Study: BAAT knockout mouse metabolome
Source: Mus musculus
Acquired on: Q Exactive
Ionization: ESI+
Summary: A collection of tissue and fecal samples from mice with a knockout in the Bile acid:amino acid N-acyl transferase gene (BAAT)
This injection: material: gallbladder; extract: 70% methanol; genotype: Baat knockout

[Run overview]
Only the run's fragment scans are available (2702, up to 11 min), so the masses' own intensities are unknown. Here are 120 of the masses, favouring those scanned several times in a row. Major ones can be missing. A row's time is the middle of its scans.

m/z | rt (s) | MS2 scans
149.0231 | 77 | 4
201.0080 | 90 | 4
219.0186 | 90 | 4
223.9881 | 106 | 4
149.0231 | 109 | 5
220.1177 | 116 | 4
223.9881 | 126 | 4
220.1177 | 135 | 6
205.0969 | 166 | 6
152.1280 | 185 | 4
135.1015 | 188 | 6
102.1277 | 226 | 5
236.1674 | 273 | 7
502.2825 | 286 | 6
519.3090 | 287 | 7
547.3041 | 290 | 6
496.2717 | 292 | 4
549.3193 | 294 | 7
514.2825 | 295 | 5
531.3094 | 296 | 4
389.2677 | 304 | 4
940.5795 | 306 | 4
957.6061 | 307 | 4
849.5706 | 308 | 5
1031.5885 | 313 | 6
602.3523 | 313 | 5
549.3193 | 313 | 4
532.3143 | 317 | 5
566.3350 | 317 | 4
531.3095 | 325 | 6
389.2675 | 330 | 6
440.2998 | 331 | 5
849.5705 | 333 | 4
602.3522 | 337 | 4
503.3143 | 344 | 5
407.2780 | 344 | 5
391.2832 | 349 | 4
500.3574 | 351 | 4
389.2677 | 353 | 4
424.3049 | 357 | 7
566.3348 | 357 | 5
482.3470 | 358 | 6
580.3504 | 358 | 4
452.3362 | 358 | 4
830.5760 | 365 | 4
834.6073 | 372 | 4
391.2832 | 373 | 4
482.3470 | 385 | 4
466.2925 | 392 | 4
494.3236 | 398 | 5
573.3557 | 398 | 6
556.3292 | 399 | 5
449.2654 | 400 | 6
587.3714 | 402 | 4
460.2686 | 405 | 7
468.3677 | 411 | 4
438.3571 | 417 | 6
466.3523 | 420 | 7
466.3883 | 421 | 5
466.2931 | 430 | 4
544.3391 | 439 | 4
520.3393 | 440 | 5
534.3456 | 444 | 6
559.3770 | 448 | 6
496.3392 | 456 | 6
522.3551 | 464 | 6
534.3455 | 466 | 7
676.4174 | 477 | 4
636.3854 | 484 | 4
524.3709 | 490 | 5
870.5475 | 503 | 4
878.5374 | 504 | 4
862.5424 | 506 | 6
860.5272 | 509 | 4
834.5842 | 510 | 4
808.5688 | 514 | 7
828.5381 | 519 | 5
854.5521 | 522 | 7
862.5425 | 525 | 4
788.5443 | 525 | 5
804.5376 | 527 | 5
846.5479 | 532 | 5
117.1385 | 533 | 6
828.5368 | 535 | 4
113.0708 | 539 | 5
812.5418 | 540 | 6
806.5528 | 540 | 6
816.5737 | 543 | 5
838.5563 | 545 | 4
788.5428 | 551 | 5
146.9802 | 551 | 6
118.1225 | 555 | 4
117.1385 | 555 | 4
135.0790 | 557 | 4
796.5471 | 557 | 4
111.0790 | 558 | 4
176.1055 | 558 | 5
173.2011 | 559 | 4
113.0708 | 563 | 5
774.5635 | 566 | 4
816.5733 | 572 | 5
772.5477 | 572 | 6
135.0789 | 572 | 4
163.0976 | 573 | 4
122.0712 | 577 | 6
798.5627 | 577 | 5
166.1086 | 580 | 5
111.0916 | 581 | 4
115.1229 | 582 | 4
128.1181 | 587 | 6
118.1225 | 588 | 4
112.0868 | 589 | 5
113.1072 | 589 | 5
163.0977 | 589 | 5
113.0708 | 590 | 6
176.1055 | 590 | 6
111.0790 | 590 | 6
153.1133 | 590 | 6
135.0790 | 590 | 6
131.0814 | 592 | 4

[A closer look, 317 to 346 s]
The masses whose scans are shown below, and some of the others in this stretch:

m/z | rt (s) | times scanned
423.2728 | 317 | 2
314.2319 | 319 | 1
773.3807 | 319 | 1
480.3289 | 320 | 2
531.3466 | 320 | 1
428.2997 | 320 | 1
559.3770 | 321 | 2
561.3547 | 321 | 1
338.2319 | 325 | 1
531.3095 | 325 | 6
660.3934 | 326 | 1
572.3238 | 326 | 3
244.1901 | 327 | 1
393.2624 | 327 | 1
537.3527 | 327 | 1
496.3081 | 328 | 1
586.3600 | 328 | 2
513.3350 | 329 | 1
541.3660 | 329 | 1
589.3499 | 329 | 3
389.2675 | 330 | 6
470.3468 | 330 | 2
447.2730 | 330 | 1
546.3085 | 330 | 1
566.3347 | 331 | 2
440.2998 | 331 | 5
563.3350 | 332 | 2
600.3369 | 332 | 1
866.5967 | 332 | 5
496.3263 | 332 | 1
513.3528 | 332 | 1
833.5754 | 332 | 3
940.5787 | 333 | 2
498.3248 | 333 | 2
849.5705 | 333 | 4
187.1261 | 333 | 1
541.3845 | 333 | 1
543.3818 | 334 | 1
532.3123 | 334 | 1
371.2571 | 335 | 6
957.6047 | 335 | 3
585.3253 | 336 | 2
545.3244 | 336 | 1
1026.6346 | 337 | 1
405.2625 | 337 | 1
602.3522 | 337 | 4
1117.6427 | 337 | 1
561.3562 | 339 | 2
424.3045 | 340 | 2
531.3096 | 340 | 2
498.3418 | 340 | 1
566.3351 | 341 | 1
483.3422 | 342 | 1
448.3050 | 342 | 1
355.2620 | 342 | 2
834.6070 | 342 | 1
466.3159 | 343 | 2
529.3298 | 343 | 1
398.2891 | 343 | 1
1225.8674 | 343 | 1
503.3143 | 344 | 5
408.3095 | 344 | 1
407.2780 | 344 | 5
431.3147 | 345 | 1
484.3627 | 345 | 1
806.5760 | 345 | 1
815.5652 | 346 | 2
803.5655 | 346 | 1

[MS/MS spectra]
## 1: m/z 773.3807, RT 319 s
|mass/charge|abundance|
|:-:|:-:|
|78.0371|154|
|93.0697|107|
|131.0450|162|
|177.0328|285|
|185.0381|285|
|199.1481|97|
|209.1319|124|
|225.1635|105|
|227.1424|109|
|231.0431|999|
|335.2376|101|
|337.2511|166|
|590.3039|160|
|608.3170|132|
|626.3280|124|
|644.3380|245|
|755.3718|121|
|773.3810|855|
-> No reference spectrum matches. Formula: undetermined. Losses from the precursor: H2O to 755.3718, C5H7NO3 to 644.3380. By mass alone: 93.0697 C7H9+.

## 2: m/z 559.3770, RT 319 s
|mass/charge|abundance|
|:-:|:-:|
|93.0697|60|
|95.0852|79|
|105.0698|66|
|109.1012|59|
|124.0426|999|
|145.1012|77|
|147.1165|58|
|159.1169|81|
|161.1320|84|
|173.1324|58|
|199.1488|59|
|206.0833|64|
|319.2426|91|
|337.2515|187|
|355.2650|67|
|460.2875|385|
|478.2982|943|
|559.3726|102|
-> Ion C29H55N2O6S+, likely [M+NH4]+ of C29H51NO6S; structure open. Class: Steroids and steroid derivatives.
Annotated peaks:
  93.0697 C7H9+
  95.0852 C7H11+
  105.0698 C8H9+
  109.1012 C8H13+
  124.0426 C3H10NO2S+
  145.1012 C11H13+
  147.1165 C11H15+
  159.1169 C12H15+
  161.1320 C12H17+
  173.1324 C13H17+
  337.2515 C16H37N2O3S+
  355.2650 C21H39O2S+
  460.2875 C27H42NO3S+
  478.2982 C27H44NO4S+
  559.3726 C29H55N2O6S+ (precursor)

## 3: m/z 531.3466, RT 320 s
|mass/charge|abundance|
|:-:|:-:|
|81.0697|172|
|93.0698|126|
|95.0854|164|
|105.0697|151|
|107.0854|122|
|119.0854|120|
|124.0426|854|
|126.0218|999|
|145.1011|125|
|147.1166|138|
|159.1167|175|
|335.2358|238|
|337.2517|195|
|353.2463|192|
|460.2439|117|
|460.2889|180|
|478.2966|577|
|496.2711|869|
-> [M+NH4]+ of C27H47NO6S; a weak lead is CC(CCC(=O)NCCS(C)(=O)=O)C1CCC2C3C(O)CC4CC(O)CCC4(C)C3CC(O)C12C or something close to it. Class: Steroids and steroid derivatives.
Annotated peaks:
  81.0697 C6H9+
  93.0698 C7H9+
  95.0854 C7H11+
  105.0697 C8H9+
  107.0854 C8H11+
  119.0854 C9H11+
  124.0426 C3H10NO2S+
  126.0218 C2H8NO3S+
  145.1011 C11H13+
  147.1166 C11H15+
  159.1167 C12H15+
  460.2889 C27H42NO3S+
  478.2966 C27H44NO4S+
Possible structures for C27H47NO6S [M+NH4]+ (probability):
  CC(CCC(=O)NCCS(C)(=O)=O)C1CCC2C3C(O)CC4CC(O)CCC4(C)C3CC(O)C12C: 0.15
  CC(CCC(=O)NCCS(=O)(=O)O)C1CCC2C3C(CCC12C)C1(C)CCC(O)CC1CC3(C)O: 0.07
  CC(CCC(=O)NCCS(C)(=O)=O)C1CCC2C3C(O)C(O)C4CC(O)CCC4(C)C3CCC12C (in silico): 0.04
  none of these: 0.74

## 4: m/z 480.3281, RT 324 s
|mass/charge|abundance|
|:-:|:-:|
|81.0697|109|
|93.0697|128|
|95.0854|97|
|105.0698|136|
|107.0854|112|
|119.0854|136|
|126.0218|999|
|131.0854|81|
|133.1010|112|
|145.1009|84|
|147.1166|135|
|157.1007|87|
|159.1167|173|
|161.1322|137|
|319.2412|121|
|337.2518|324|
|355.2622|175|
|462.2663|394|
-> Best ion formula, uncertain: C27H46NO6+. Class: Steroids and steroid derivatives.
Annotated peaks:
  81.0697 C6H9+
  93.0697 C7H9+
  95.0854 C7H11+
  105.0698 C8H9+
  107.0854 C8H11+
  119.0854 C9H11+
  131.0854 C10H11+
  133.1010 C10H13+
  145.1009 C11H13+
  147.1166 C11H15+
  157.1007 C12H13+
  159.1167 C12H15+
  161.1322 C12H17+
  319.2412 C24H31+
  337.2518 C24H33O+
  355.2622 C24H35O2+

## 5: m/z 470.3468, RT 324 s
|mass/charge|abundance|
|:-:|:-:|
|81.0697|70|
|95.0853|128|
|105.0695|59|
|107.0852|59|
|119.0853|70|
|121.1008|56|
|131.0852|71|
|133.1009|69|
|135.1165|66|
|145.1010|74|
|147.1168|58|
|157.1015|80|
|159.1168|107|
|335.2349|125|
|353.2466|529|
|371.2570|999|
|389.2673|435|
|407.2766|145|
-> Ion C26H48NO6+, likely [M+NH4]+ of C26H44O6; structure open. Class: Steroids and steroid derivatives.
Annotated peaks:
  81.0697 C6H9+
  95.0853 C7H11+
  105.0695 C8H9+
  107.0852 C8H11+
  119.0853 C9H11+
  121.1008 C9H13+
  131.0852 C10H11+
  133.1009 C10H13+
  135.1165 C10H15+
  145.1010 C11H13+
  147.1168 C11H15+
  157.1015 C12H13+
  159.1168 C12H15+
  353.2466 C24H33O2+
  371.2570 C24H35O3+
  389.2673 C24H37O4+

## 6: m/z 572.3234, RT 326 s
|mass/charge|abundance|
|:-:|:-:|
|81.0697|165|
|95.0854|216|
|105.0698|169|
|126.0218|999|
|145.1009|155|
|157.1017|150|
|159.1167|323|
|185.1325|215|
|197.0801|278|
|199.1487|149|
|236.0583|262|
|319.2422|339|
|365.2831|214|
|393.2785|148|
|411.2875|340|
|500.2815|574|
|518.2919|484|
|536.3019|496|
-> Best ion formula, uncertain: C29H50NO8S+. Class: Steroids and steroid derivatives.
Annotated peaks:
  81.0697 C6H9+
  95.0854 C7H11+
  105.0698 C8H9+
  126.0218 C2H8NO3S+
  145.1009 C11H13+
  157.1017 C12H13+
  159.1167 C12H15+
  185.1325 C14H17+
  197.0801 C10H13O4+
  199.1487 C15H19+
  236.0583 C8H14NO5S+
  365.2831 C26H37O+
  393.2785 C27H37O2+
  411.2875 C27H39O3+
  500.2815 C29H42NO4S+
  518.2919 C29H44NO5S+
  536.3019 C29H46NO6S+

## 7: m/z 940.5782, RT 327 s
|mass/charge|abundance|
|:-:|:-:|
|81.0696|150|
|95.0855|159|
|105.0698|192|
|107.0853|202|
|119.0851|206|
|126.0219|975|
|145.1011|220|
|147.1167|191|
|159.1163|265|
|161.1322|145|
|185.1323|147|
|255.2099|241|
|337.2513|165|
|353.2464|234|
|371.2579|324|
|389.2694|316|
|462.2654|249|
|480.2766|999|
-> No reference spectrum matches. Formula: undetermined. By mass alone: 161.1322 C12H17+, 159.1163 C12H15+, 147.1167 C11H15+, 145.1011 C11H13+, 119.0851 C9H11+, 107.0853 C8H11+, 105.0698 C8H9+, 95.0855 C7H11+, 81.0696 C6H9+.

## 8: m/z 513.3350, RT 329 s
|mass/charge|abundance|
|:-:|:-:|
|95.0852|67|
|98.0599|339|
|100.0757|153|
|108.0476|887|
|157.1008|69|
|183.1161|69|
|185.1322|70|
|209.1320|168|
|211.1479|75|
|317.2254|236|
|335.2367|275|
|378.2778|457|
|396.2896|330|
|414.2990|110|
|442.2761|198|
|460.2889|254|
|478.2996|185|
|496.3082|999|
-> Likely CC(CCC(=O)NCCS(C)=O)C1CCC2C3C(=O)CC4CC(O)CCC4(C)C3CC(O)C12C (C27H45NO5S, [M+NH4]+). Class: Steroids and steroid derivatives.
Annotated peaks:
  95.0852 C7H11+
  98.0599 C5H8NO+
  100.0757 C5H10NO+
  108.0476 C3H10NOS+
  157.1008 C12H13+
  183.1161 C14H15+
  185.1322 C14H17+
  211.1479 C16H19+
  378.2778 C26H36NO+
  396.2896 C26H38NO2+
  414.2990 C26H40NO3+
  442.2761 C27H40NO2S+
  460.2889 C27H42NO3S+
  478.2996 C27H44NO4S+
  496.3082 C27H46NO5S+
Possible structures for C27H45NO5S [M+NH4]+ (probability):
  CC(CCC(=O)NCCS(C)=O)C1CCC2C3C(=O)CC4CC(O)CCC4(C)C3CC(O)C12C: 0.72
  none of these: 0.28

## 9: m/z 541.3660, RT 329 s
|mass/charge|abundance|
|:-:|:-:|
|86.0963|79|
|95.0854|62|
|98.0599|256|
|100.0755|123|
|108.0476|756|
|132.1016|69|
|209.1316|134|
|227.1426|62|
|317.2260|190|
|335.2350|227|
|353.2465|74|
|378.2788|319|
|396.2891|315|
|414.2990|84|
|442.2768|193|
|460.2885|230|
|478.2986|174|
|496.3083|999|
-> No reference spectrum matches. Formula candidates: C29H53N2O5S+ 0.57. If C29H53N2O5S+: assigned product ions: 496.3083 C27H46NO5S+, 478.2986 C27H44NO4S+, 460.2885 C27H42NO3S+, 442.2768 C27H40NO2S+, 414.2990 C26H40NO3+, 396.2891 C26H38NO2+, 378.2788 C26H36NO+, 353.2465 C16H37N2O4S+, 335.2350 C16H35N2O3S+, 317.2260 C16H33N2O2S+, 227.1426 C16H19O+, 132.1016 C6H14NO2+, 108.0476 C3H10NOS+, 100.0755 C5H10NO+, 98.0599 C5H8NO+, 95.0854 C7H11+, 86.0963 C5H12N+. Losses from the precursor: C2H7N to 496.3083.

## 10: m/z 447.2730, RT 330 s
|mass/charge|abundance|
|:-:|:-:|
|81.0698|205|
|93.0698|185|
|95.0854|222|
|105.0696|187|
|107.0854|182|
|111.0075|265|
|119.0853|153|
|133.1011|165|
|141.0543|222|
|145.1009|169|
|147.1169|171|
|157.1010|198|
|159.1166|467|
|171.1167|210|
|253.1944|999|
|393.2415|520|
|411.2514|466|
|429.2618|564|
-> The ion is C26H39O6+. Class: Steroids and steroid derivatives.
Annotated peaks:
  81.0698 C6H9+
  93.0698 C7H9+
  95.0854 C7H11+
  105.0696 C8H9+
  107.0854 C8H11+
  111.0075 C5H3O3+
  119.0853 C9H11+
  133.1011 C10H13+
  141.0543 C7H9O3+
  145.1009 C11H13+
  147.1169 C11H15+
  157.1010 C12H13+
  159.1166 C12H15+
  171.1167 C13H15+
  253.1944 C19H25+
  393.2415 C26H33O3+
  411.2514 C26H35O4+
  429.2618 C26H37O5+

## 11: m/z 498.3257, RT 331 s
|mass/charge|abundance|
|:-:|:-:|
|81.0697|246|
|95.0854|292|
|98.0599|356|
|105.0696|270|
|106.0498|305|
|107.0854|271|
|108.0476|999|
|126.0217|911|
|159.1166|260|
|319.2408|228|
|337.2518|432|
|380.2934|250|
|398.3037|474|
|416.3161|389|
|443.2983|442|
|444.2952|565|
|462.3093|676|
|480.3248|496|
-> Ion C27H48NO5S+, likely [M+H]+ of C27H47NO5S; structure open.
Annotated peaks:
  81.0697 C6H9+
  95.0854 C7H11+
  98.0599 C5H8NO+
  105.0696 C8H9+
  106.0498 C3H8NO3+
  107.0854 C8H11+
  108.0476 C3H10NOS+
  126.0217 C2H8NO3S+
  159.1166 C12H15+
  319.2408 C24H31+
  337.2518 C24H33O+
  380.2934 C26H38NO+
  398.3037 C26H40NO2+
  416.3161 C26H42NO3+
Possible structures for C27H47NO5S [M+H]+ (probability):
  CC(CCC(=O)NCCS(C)=O)C1CCC2C3C(O)C(O)C4CC(O)CCC4(C)C3CCC12C (in silico): 0.17
  CC(CCC(=O)NCCS(C)=O)C1CCC2C3C(O)CC4CC(O)CCC4(C)C3CC(O)C12C: 0.05
  none of these: 0.78

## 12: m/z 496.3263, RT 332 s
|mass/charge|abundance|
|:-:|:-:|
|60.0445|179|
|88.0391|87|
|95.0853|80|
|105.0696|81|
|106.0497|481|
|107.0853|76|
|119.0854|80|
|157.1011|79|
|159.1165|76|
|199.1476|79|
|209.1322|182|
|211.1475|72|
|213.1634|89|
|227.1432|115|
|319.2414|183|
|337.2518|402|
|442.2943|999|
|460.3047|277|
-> Level 2: Ser-CA | C27H45NO7 | [M+H]+ | CC(CCC(=O)NC(CO)C(=O)O)C1CCC2C3C(O)CC4CC(O)CCC4(C)C3CC(O)C12C. Compound class: Lipids and lipid-like molecules / Steroids and steroid derivatives.
Annotated peaks:
  88.0391 C3H6NO2+
  95.0853 C7H11+
  105.0696 C8H9+
  106.0497 C3H8NO3+
  107.0853 C8H11+
  119.0854 C9H11+
  157.1011 C12H13+
  159.1165 C12H15+
  199.1476 C15H19+
  209.1322 C16H17+
  211.1475 C16H19+
  213.1634 C16H21+
  227.1432 C16H19O+
  319.2414 C24H31+
  337.2518 C24H33O+
  442.2943 C27H40NO4+
  460.3047 C27H42NO5+

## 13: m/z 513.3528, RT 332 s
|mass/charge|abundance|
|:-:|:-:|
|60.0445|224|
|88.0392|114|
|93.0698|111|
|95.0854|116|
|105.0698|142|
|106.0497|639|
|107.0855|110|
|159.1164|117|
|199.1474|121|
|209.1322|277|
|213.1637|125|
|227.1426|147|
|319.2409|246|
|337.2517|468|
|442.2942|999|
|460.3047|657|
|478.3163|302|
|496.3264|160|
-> Elutes with scan 12, and the two masses fit one molecule, C27H45NO7, as [M+H]+ there and [M+NH4]+ here. Likely Ser-CA, CC(CCC(=O)NC(CO)C(=O)O)C1CCC2C3C(O)CC4CC(O)CCC4(C)C3CC(O)C12C (C27H45NO7, [M+NH4]+). Class: Steroids and steroid derivatives.
Annotated peaks:
  60.0445 C2H6NO+
  88.0392 C3H6NO2+
  93.0698 C7H9+
  95.0854 C7H11+
  105.0698 C8H9+
  106.0497 C3H8NO3+
  107.0855 C8H11+
  159.1164 C12H15+
  199.1474 C15H19+
  209.1322 C16H17+
  213.1637 C16H21+
  227.1426 C16H19O+
  319.2409 C24H31+
  337.2517 C24H33O+
  442.2942 C27H40NO4+
  460.3047 C27H42NO5+
  478.3163 C27H44NO6+
  496.3264 C27H46NO7+
Possible structures for C27H45NO7 [M+NH4]+ (probability):
  Ser-CA, CC(CCC(=O)NC(CO)C(=O)O)C1CCC2C3C(O)CC4CC(O)CCC4(C)C3CC(O)C12C: 0.72
  none of these: 0.28

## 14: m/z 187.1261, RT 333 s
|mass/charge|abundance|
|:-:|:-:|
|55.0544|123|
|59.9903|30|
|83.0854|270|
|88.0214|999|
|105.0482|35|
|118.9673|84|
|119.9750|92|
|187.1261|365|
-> Likely 3-cyclohexyl-1,1-dimethylthiourea, CN(C)C(=S)NC1CCCCC1 (C9H18N2S, [M+H]+). Class: Thioureas.
Annotated peaks:
  55.0544 C4H7+
  83.0854 C6H11+ from *C1CCCCC1
  88.0214 C3H6NS+
  187.1261 C9H19N2S+ (precursor)
Possible structures for C9H18N2S [M+H]+ (probability):
  3-cyclohexyl-1,1-dimethylthiourea, CN(C)C(=S)NC1CCCCC1: 0.74
  none of these: 0.26

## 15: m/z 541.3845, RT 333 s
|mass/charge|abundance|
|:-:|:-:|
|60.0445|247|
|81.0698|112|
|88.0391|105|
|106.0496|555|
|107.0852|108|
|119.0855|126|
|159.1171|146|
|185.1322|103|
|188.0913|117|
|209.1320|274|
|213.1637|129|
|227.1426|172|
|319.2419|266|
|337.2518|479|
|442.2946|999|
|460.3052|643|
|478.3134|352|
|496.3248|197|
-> Best ion formula, uncertain: C29H53N2O7+. This ion alone may not settle the call.
Annotated peaks:
  60.0445 C2H6NO+
  81.0698 C6H9+
  88.0391 C3H6NO2+
  106.0496 C3H8NO3+
  107.0852 C8H11+
  119.0855 C9H11+
  159.1171 C12H15+
  185.1322 C14H17+
  188.0913 C8H14NO4+
  209.1320 C16H17+
  213.1637 C16H21+
  227.1426 C16H19O+
  442.2946 C27H40NO4+
  460.3052 C27H42NO5+
  496.3248 C27H46NO7+

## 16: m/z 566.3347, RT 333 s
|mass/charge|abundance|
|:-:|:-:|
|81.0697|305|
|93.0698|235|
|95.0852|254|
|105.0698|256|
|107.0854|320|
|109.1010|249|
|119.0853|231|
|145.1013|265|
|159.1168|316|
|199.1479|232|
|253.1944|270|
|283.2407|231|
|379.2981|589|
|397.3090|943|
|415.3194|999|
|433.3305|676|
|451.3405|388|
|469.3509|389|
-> Ion C27H52NO9S+, likely [M+NH4]+ of C27H48O9S; structure open. Class: Steroids and steroid derivatives.
Annotated peaks:
  81.0697 C6H9+
  93.0698 C7H9+
  95.0852 C7H11+
  105.0698 C8H9+
  107.0854 C8H11+
  109.1010 C8H13+
  119.0853 C9H11+
  145.1013 C11H13+
  159.1168 C12H15+
  199.1479 C15H19+
  253.1944 C19H25+
  283.2407 C21H31+
  469.3509 C27H49O6+
Possible structures for C27H48O9S [M+NH4]+ (probability):
  5beta-scymnol sulfate, CC(CCC(O)C(CO)COS(=O)(=O)O)C1CCC2C3C(O)CC4CC(O)CCC4(C)C3CC(O)C12C: 0.47
  CC(CO)C(CCC(C)C1CCC2C3C(O)CC4CC(O)C(O)CC4(C)C3CC(O)C12C)OS(=O)(=O)O: 0.06
  none of these: 0.47

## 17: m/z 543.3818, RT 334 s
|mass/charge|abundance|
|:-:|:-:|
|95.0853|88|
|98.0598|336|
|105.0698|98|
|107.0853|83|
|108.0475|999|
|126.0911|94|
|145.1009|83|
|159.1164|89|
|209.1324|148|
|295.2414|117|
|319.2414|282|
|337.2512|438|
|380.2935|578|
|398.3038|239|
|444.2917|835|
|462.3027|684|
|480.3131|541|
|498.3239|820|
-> Ion C29H55N2O5S+, likely [M+NH4]+ of C29H51NO5S; structure open. Class: Steroids and steroid derivatives.
Annotated peaks:
  95.0853 C7H11+
  98.0598 C5H8NO+
  105.0698 C8H9+
  107.0853 C8H11+
  108.0475 C3H10NOS+
  126.0911 C7H12NO+
  145.1009 C11H13+
  159.1164 C12H15+
  295.2414 C22H31+
  319.2414 C16H35N2O2S+
  337.2512 C16H37N2O3S+
  380.2935 C26H38NO+
  398.3038 C26H40NO2+
  444.2917 C27H42NO2S+
  462.3027 C27H44NO3S+
  480.3131 C27H46NO4S+
  498.3239 C27H48NO5S+

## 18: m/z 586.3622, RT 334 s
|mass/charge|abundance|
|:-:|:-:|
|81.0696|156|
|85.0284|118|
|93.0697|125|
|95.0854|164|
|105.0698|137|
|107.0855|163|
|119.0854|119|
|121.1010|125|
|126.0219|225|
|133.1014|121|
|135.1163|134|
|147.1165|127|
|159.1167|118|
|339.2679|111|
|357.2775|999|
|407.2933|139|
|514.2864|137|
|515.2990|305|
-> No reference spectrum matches. Formula: undetermined. By mass alone: 159.1167 C12H15+, 147.1165 C11H15+, 135.1163 C10H15+, 133.1014 C10H13+, 121.1010 C9H13+, 119.0854 C9H11+, 107.0855 C8H11+, 105.0698 C8H9+, 95.0854 C7H11+, 93.0697 C7H9+, 85.0284 C4H5O2+, 81.0696 C6H9+.

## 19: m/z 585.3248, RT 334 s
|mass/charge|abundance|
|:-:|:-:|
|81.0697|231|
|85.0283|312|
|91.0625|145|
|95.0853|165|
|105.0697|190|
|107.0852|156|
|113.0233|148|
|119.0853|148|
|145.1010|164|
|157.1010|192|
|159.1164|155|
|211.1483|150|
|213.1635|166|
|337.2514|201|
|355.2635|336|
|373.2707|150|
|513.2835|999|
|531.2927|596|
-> [M+H]+ of C30H48O11; probably Cholic acid glucuronide, CC(CCC(=O)O)C1CCC2C3C(O)CC4CC(OC5OC(C(=O)O)C(O)C(O)C5O)CCC4(C)C3CC(O)C12C or a near isomer. Class: Steroids and steroid derivatives.
Annotated peaks:
  81.0697 C6H9+
  85.0283 C4H5O2+
  95.0853 C7H11+
  105.0697 C8H9+
  107.0852 C8H11+
  113.0233 C5H5O3+
  119.0853 C9H11+
  145.1010 C11H13+
  157.1010 C12H13+
  159.1164 C12H15+
  211.1483 C16H19+
  213.1635 C16H21+
  355.2635 C24H35O2+
  513.2835 C30H41O7+
  531.2927 C30H43O8+

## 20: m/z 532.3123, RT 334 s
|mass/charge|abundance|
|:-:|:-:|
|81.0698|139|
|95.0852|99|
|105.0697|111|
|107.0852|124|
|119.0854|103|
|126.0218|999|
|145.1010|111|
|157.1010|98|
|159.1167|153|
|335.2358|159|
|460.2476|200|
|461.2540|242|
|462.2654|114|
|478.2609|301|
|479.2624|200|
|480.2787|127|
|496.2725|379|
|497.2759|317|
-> Ion C26H47N2O7S+, likely [M+NH4]+ of C26H43NO7S; structure open. Class: Steroids and steroid derivatives. The selected precursor is its M+1 isotope peak.

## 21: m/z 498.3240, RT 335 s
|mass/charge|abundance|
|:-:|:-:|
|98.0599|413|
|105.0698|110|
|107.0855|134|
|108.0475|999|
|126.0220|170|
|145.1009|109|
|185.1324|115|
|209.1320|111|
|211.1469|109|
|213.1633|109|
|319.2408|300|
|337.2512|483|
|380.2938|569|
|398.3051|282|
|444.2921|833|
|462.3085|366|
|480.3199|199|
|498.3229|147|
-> Tentatively CC(CCC(=O)NCCS(C)=O)C1CCC2C3C(O)CC4CC(O)CCC4(C)C3CC(O)C12C (C27H47NO5S, [M+H]+).
Annotated peaks:
  98.0599 C5H8NO+
  105.0698 C8H9+
  107.0855 C8H11+
  108.0475 C3H10NOS+
  126.0220 C2H8NO3S+
  145.1009 C11H13+
  185.1324 C14H17+
  209.1320 C16H17+
  211.1469 C16H19+
  213.1633 C16H21+
  319.2408 C24H31+
  337.2512 C24H33O+
  380.2938 C26H38NO+
  398.3051 C26H40NO2+
  444.2921 C27H42NO2S+
  498.3229 C27H48NO5S+ (precursor)
Possible structures for C27H47NO5S [M+H]+ (probability):
  CC(CCC(=O)NCCS(C)=O)C1CCC2C3C(O)CC4CC(O)CCC4(C)C3CC(O)C12C: 0.58
  none of these: 0.42

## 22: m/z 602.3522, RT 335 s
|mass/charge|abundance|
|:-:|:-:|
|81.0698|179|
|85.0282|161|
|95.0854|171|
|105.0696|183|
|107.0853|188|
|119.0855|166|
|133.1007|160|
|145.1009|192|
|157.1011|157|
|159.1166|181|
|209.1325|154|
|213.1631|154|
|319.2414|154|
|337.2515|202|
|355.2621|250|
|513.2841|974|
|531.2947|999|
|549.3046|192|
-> Comes out with scan 19, and the two masses fit one molecule, C30H48O11, as [M+H]+ there and [M+NH4]+ here. From this scan alone: [M+NH4]+ of C30H48O11; a weak lead is choloyl-24-O-(beta-glucuronate), CC(CCC(=O)OC1OC(C(=O)O)C(O)C(O)C1O)C1CCC2C3C(O)CC4CC(O)CCC4(C)C3CC(O)C12C or something close to it.
Annotated peaks:
  81.0698 C6H9+
  85.0282 C4H5O2+
  95.0854 C7H11+
  105.0696 C8H9+
  107.0853 C8H11+
  119.0855 C9H11+
  133.1007 C10H13+
  145.1009 C11H13+
  157.1011 C12H13+
  159.1166 C12H15+
  209.1325 C16H17+
  213.1631 C16H21+
  319.2414 C24H31+
  513.2841 C30H41O7+
  531.2947 C30H43O8+
  549.3046 C30H45O9+
Possible structures for C30H48O11 [M+NH4]+ (probability):
  choloyl-24-O-(beta-glucuronate), CC(CCC(=O)OC1OC(C(=O)O)C(O)C(O)C1O)C1CCC2C3C(O)CC4CC(O)CCC4(C)C3CC(O)C12C: 0.16
  Cholic acid glucuronide, CC(CCC(=O)O)C1CCC2C3C(O)CC4CC(OC5OC(C(=O)O)C(O)C(O)C5O)CCC4(C)C3CC(O)C12C: 0.05
  none of these: 0.79

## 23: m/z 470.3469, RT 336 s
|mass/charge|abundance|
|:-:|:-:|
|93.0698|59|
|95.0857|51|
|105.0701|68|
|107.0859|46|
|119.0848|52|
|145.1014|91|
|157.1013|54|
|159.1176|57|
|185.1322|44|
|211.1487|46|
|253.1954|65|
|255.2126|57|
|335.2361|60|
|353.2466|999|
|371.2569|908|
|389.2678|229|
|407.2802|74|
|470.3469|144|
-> Ion C26H48NO6+, likely [M+NH4]+ of C26H44O6; structure open. Class: Steroids and steroid derivatives.
Annotated peaks:
  93.0698 C7H9+
  95.0857 C7H11+
  105.0701 C8H9+
  107.0859 C8H11+
  119.0848 C9H11+
  145.1014 C11H13+
  157.1013 C12H13+
  185.1322 C14H17+
  211.1487 C16H19+
  253.1954 C19H25+
  353.2466 C24H33O2+
  371.2569 C24H35O3+
  389.2678 C24H37O4+
  407.2802 C24H39O5+
  470.3469 C26H48NO6+ (precursor)

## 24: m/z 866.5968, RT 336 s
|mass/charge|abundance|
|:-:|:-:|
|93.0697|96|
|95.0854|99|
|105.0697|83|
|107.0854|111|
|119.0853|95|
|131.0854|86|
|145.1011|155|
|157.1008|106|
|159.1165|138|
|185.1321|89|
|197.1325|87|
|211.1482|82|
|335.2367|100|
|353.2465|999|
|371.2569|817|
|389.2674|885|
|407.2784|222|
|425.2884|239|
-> Ion C48H84NO12+, likely [2M+NH4]+ of C24H40O6; structure open. Class: Steroids and steroid derivatives. This ion alone may not settle the call.
Annotated peaks:
  93.0697 C7H9+
  95.0854 C7H11+
  105.0697 C8H9+
  107.0854 C8H11+
  119.0853 C9H11+
  131.0854 C10H11+
  145.1011 C11H13+
  157.1008 C12H13+
  159.1165 C12H15+
  185.1321 C14H17+
  197.1325 C15H17+
  211.1482 C16H19+
  335.2367 C24H31O+
  353.2465 C24H33O2+
  371.2569 C24H35O3+
  389.2674 C24H37O4+
  407.2784 C24H39O5+
  425.2884 C24H41O6+

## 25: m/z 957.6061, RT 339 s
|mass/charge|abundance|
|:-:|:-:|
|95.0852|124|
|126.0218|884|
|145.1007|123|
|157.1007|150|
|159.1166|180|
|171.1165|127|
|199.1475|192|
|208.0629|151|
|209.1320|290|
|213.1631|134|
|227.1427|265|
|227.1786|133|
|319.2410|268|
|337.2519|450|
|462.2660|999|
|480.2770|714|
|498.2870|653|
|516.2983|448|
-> Best ion formula, uncertain: C52H90N2NaO8S2+. This ion alone may not settle the call.
Annotated peaks:
  95.0852 C7H11+
  126.0218 C2H8NO3S+
  145.1007 C11H13+
  157.1007 C12H13+
  159.1166 C12H15+
  171.1165 C13H15+
  199.1475 C15H19+
  208.0629 C7H14NO4S+
  213.1631 C16H21+
  227.1786 C17H23+
  480.2770 C26H42NO5S+
  516.2983 C26H46NO7S+

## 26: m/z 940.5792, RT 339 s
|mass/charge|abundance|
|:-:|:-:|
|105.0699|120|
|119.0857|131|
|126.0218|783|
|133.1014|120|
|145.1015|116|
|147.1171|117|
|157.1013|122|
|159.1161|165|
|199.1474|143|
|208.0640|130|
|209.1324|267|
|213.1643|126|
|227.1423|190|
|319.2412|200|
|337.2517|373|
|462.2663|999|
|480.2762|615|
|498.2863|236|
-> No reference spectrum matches. Formula: undetermined. By mass alone: 159.1161 C12H15+, 157.1013 C12H13+, 147.1171 C11H15+, 145.1015 C11H13+, 133.1014 C10H13+, 119.0857 C9H11+, 105.0699 C8H9+.

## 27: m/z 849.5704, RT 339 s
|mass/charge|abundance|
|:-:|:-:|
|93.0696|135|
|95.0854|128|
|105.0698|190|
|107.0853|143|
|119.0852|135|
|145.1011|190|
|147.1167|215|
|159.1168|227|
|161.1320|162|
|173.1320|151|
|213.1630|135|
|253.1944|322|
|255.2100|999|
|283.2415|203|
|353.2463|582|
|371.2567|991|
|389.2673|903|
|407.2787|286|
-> Comes out with scan 24, and together they fit one molecule, C24H40O6, as [2M+NH4]+ there and [2M+H]+ here. The ion is then C48H81O12+.
Annotated peaks:
  93.0696 C7H9+
  95.0854 C7H11+
  105.0698 C8H9+
  107.0853 C8H11+
  119.0852 C9H11+
  145.1011 C11H13+
  147.1167 C11H15+
  159.1168 C12H15+
  161.1320 C12H17+
  173.1320 C13H17+
  213.1630 C16H21+
  253.1944 C19H25+
  255.2100 C19H27+
  283.2415 C21H31+
  353.2463 C24H33O2+
  371.2567 C24H35O3+
  389.2673 C24H37O4+
  407.2787 C24H39O5+

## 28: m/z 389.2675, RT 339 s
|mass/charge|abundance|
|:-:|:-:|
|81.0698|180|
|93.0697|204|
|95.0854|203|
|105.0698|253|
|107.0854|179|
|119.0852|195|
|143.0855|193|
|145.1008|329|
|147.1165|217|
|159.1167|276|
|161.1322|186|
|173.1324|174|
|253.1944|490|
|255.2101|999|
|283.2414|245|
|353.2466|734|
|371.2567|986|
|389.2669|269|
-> Comes out with scan 24, and the two masses fit one molecule, C24H40O6, as [2M+NH4]+ there and [M+H-2H2O]+ here. The ion is then C24H37O4+.
Annotated peaks:
  81.0698 C6H9+
  93.0697 C7H9+
  95.0854 C7H11+
  105.0698 C8H9+
  107.0854 C8H11+
  119.0852 C9H11+
  143.0855 C11H11+
  145.1008 C11H13+
  147.1165 C11H15+
  159.1167 C12H15+
  161.1322 C12H17+
  173.1324 C13H17+
  353.2466 C24H33O2+
  371.2567 C24H35O3+
  389.2669 C24H37O4+ (precursor)

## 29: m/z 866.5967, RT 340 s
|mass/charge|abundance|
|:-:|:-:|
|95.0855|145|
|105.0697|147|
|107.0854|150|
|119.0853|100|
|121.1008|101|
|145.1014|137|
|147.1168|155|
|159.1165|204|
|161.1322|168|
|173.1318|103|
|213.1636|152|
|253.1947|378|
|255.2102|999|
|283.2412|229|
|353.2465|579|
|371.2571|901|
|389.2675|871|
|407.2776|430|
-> Ion C48H84NO12+, likely [2M+NH4]+ of C24H40O6; structure open. Class: Steroids and steroid derivatives. This ion alone may not settle the call.
Annotated peaks:
  95.0855 C7H11+
  105.0697 C8H9+
  107.0854 C8H11+
  119.0853 C9H11+
  121.1008 C9H13+
  145.1014 C11H13+
  147.1168 C11H15+
  159.1165 C12H15+
  161.1322 C12H17+
  173.1318 C13H17+
  213.1636 C16H21+
  253.1947 C19H25+
  255.2102 C19H27+
  283.2412 C21H31+
  353.2465 C24H33O2+
  371.2571 C24H35O3+
  389.2675 C24H37O4+
  407.2776 C24H39O5+

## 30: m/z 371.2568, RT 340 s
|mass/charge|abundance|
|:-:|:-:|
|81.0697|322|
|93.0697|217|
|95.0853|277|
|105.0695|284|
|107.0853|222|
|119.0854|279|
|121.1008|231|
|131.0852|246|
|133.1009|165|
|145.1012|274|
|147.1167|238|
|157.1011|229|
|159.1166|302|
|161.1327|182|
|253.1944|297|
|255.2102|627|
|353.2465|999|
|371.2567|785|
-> Level 3: related to the [M+H-H2O]+ ion of 9-acetyl-17-hydroxy-10,14-dimethyl-20-oxahexacyclo[11.9.0.0<2,10>.0<4,9>.0<14, 19>.0<19,21>]docosane, CC(=O)C12CCCCC1CC1C3CC4OC45CC(O)CCC5(C)C3CCC12C, with +O -CH2 (+1.9793 Da). (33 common, 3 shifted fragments) Ion formula C24H35O3+. Treat the relationship as a lead only.
Annotated peaks:
  81.0697 C6H9+
  93.0697 C7H9+
  95.0853 C7H11+
  105.0695 C8H9+
  107.0853 C8H11+
  119.0854 C9H11+
  121.1008 C9H13+
  131.0852 C10H11+
  133.1009 C10H13+
  145.1012 C11H13+
  147.1167 C11H15+
  157.1011 C12H13+
  159.1166 C12H15+
  161.1327 C12H17+
  353.2465 C24H33O2+
  371.2567 C24H35O3+ (precursor)

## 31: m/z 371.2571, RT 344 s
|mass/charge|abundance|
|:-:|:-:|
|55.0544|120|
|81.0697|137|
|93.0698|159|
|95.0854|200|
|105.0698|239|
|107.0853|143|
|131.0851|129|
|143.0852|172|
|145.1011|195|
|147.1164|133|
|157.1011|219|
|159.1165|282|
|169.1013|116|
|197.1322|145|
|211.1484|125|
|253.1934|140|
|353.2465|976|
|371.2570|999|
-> Level 3: related to the [M+H-H2O]+ ion of 9-acetyl-17-hydroxy-10,14-dimethyl-20-oxahexacyclo[11.9.0.0<2,10>.0<4,9>.0<14, 19>.0<19,21>]docosane, CC(=O)C12CCCCC1CC1C3CC4OC45CC(O)CCC5(C)C3CCC12C, with +O -CH2 (+1.9793 Da). (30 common, 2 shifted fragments) That gives C24H35O3+. Treat the relationship as a lead only.
Annotated peaks:
  81.0697 C6H9+
  93.0698 C7H9+
  95.0854 C7H11+
  105.0698 C8H9+
  107.0853 C8H11+
  131.0851 C10H11+
  143.0852 C11H11+
  145.1011 C11H13+
  147.1164 C11H15+
  157.1011 C12H13+
  159.1165 C12H15+
  169.1013 C13H13+
  197.1322 C15H17+
  211.1484 C16H19+
  353.2465 C24H33O2+
  371.2570 C24H35O3+ (precursor)

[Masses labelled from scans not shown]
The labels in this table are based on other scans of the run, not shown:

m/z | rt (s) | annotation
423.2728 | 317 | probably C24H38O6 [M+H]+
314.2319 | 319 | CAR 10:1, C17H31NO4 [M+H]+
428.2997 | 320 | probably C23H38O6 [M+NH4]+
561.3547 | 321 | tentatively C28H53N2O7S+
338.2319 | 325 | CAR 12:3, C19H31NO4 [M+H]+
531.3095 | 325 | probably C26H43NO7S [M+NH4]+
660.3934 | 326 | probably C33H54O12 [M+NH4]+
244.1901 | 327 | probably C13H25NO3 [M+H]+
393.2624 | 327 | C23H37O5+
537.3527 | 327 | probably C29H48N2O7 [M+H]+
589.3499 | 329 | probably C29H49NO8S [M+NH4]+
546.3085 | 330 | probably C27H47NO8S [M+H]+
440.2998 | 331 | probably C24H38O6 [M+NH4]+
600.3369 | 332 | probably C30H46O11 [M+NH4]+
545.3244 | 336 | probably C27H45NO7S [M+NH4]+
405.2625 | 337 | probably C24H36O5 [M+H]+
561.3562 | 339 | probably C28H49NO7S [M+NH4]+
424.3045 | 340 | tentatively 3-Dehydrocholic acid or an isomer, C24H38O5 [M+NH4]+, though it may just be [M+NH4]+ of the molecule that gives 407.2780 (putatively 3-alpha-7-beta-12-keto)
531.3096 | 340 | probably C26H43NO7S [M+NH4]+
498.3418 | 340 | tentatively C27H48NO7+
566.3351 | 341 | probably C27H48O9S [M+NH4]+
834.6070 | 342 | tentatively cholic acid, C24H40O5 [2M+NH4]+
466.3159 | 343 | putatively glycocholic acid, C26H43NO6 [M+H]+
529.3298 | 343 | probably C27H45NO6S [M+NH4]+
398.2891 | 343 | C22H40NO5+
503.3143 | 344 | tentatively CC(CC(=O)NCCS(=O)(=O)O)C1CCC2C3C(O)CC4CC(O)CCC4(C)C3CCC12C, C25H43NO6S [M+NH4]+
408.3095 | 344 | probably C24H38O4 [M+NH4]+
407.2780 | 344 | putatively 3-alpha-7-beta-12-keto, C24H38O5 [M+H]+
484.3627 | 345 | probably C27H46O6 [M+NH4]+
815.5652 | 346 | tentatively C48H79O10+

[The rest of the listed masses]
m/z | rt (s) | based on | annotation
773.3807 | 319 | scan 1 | unknown
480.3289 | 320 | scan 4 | tentatively C27H46NO6+
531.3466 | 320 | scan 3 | tentatively CC(CCC(=O)NCCS(C)(=O)=O)C1CCC2C3C(O)CC4CC(O)CCC4(C)C3CC(O)C12C or an isomer, C27H47NO6S [M+NH4]+
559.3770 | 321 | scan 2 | probably C29H51NO6S [M+NH4]+
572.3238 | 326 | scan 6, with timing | probably [M+H]+ of the molecule that gives 589.3499 (C29H49NO8S)
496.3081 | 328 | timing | probably [M+H]+ of the molecule that gives 513.3350 (C27H45NO5S)
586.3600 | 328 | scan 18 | unknown
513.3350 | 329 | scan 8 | likely CC(CCC(=O)NCCS(C)=O)C1CCC2C3C(=O)CC4CC(O)CCC4(C)C3CC(O)C12C, C27H45NO5S [M+NH4]+
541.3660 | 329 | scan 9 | unknown
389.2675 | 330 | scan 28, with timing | probably [M+H-2H2O]+ of the molecule that gives 866.5967 (C24H40O6)
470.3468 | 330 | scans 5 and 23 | probably C26H44O6 [M+NH4]+
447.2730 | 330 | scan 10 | C26H39O6+
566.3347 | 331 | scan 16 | probably C27H48O9S [M+NH4]+
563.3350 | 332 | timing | probably [M+NH4]+ of the molecule that gives 546.3085 (C27H47NO8S)
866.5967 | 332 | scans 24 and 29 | probably C24H40O6 [2M+NH4]+
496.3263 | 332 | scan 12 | putatively Ser-CA, C27H45NO7 [M+H]+
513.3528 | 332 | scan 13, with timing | probably [M+NH4]+ of the molecule that gives 496.3263 (putatively Ser-CA)
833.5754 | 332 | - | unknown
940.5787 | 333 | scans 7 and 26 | unknown
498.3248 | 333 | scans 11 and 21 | tentatively CC(CCC(=O)NCCS(C)=O)C1CCC2C3C(O)CC4CC(O)CCC4(C)C3CC(O)C12C, C27H47NO5S [M+H]+
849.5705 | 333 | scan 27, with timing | probably [2M+H]+ of the molecule that gives 866.5967 (C24H40O6)
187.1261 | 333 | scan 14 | likely 3-cyclohexyl-1,1-dimethylthiourea, C9H18N2S [M+H]+
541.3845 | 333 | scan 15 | tentatively C29H53N2O7+
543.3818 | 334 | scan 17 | probably C29H51NO5S [M+NH4]+
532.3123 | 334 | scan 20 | perhaps an isotope peak of C26H47N2O7S+
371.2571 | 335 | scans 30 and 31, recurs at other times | C24H35O3+ (perhaps background, or a peak's tail)
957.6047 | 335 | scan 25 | tentatively C52H90N2NaO8S2+
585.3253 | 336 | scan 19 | likely Cholic acid glucuronide or an isomer, C30H48O11 [M+H]+
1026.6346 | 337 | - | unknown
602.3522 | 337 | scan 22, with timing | tentatively choloyl-24-O-(beta-glucuronate) or an isomer, C30H48O11 [M+NH4]+, though it may just be [M+NH4]+ of the molecule that gives 585.3253 (likely Cholic acid glucuronide or an isomer)
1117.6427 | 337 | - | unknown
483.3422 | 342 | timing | probably [M+NH4]+ of the molecule that gives 466.3159 (putatively glycocholic acid)
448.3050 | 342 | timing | probably [M+H-H2O]+ of the molecule that gives 466.3159 (putatively glycocholic acid)
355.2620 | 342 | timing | probably [M+H-2H2O]+ of the molecule that gives 408.3095 (C24H38O4)
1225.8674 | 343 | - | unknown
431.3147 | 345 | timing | probably [M+H-2H2O]+ of the molecule that gives 484.3627 (C27H46O6)
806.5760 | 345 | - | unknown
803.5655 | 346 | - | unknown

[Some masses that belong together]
- At 329 s, 2 masses probably come from one molecule, likely CC(CCC(=O)NCCS(C)=O)C1CCC2C3C(=O)CC4CC(O)CCC4(C)C3CC(O)C12C (C27H45NO5S): 513.3350 [M+NH4]+ and 496.3081 [M+H]+.
- At 329 s, 2 masses probably come from one molecule, C29H49NO8S: 589.3499 [M+NH4]+ and 572.3238 [M+H]+.
- At 330 s, 2 masses probably come from one molecule, C27H47NO8S: 546.3085 [M+H]+ and 563.3350 [M+NH4]+.
- At 332 s, 3 masses probably come from one molecule, C24H40O6: 866.5967 [2M+NH4]+, 389.2675 [M+H-2H2O]+ and 849.5705 [2M+H]+.
- At 332 s, 2 masses probably come from one molecule, putatively Ser-CA (C27H45NO7): 496.3263 [M+H]+ and 513.3528 [M+NH4]+.
- At 343 s, 3 masses probably come from one molecule, putatively glycocholic acid (C26H43NO6): 466.3159 [M+H]+, 483.3422 [M+NH4]+ and 448.3050 [M+H-H2O]+.
- At 344 s, 2 masses probably come from one molecule, C24H38O4: 408.3095 [M+NH4]+ and 355.2620 [M+H-2H2O]+.
- At 345 s, 2 masses probably come from one molecule, C27H46O6: 484.3627 [M+NH4]+ and 431.3147 [M+H-2H2O]+.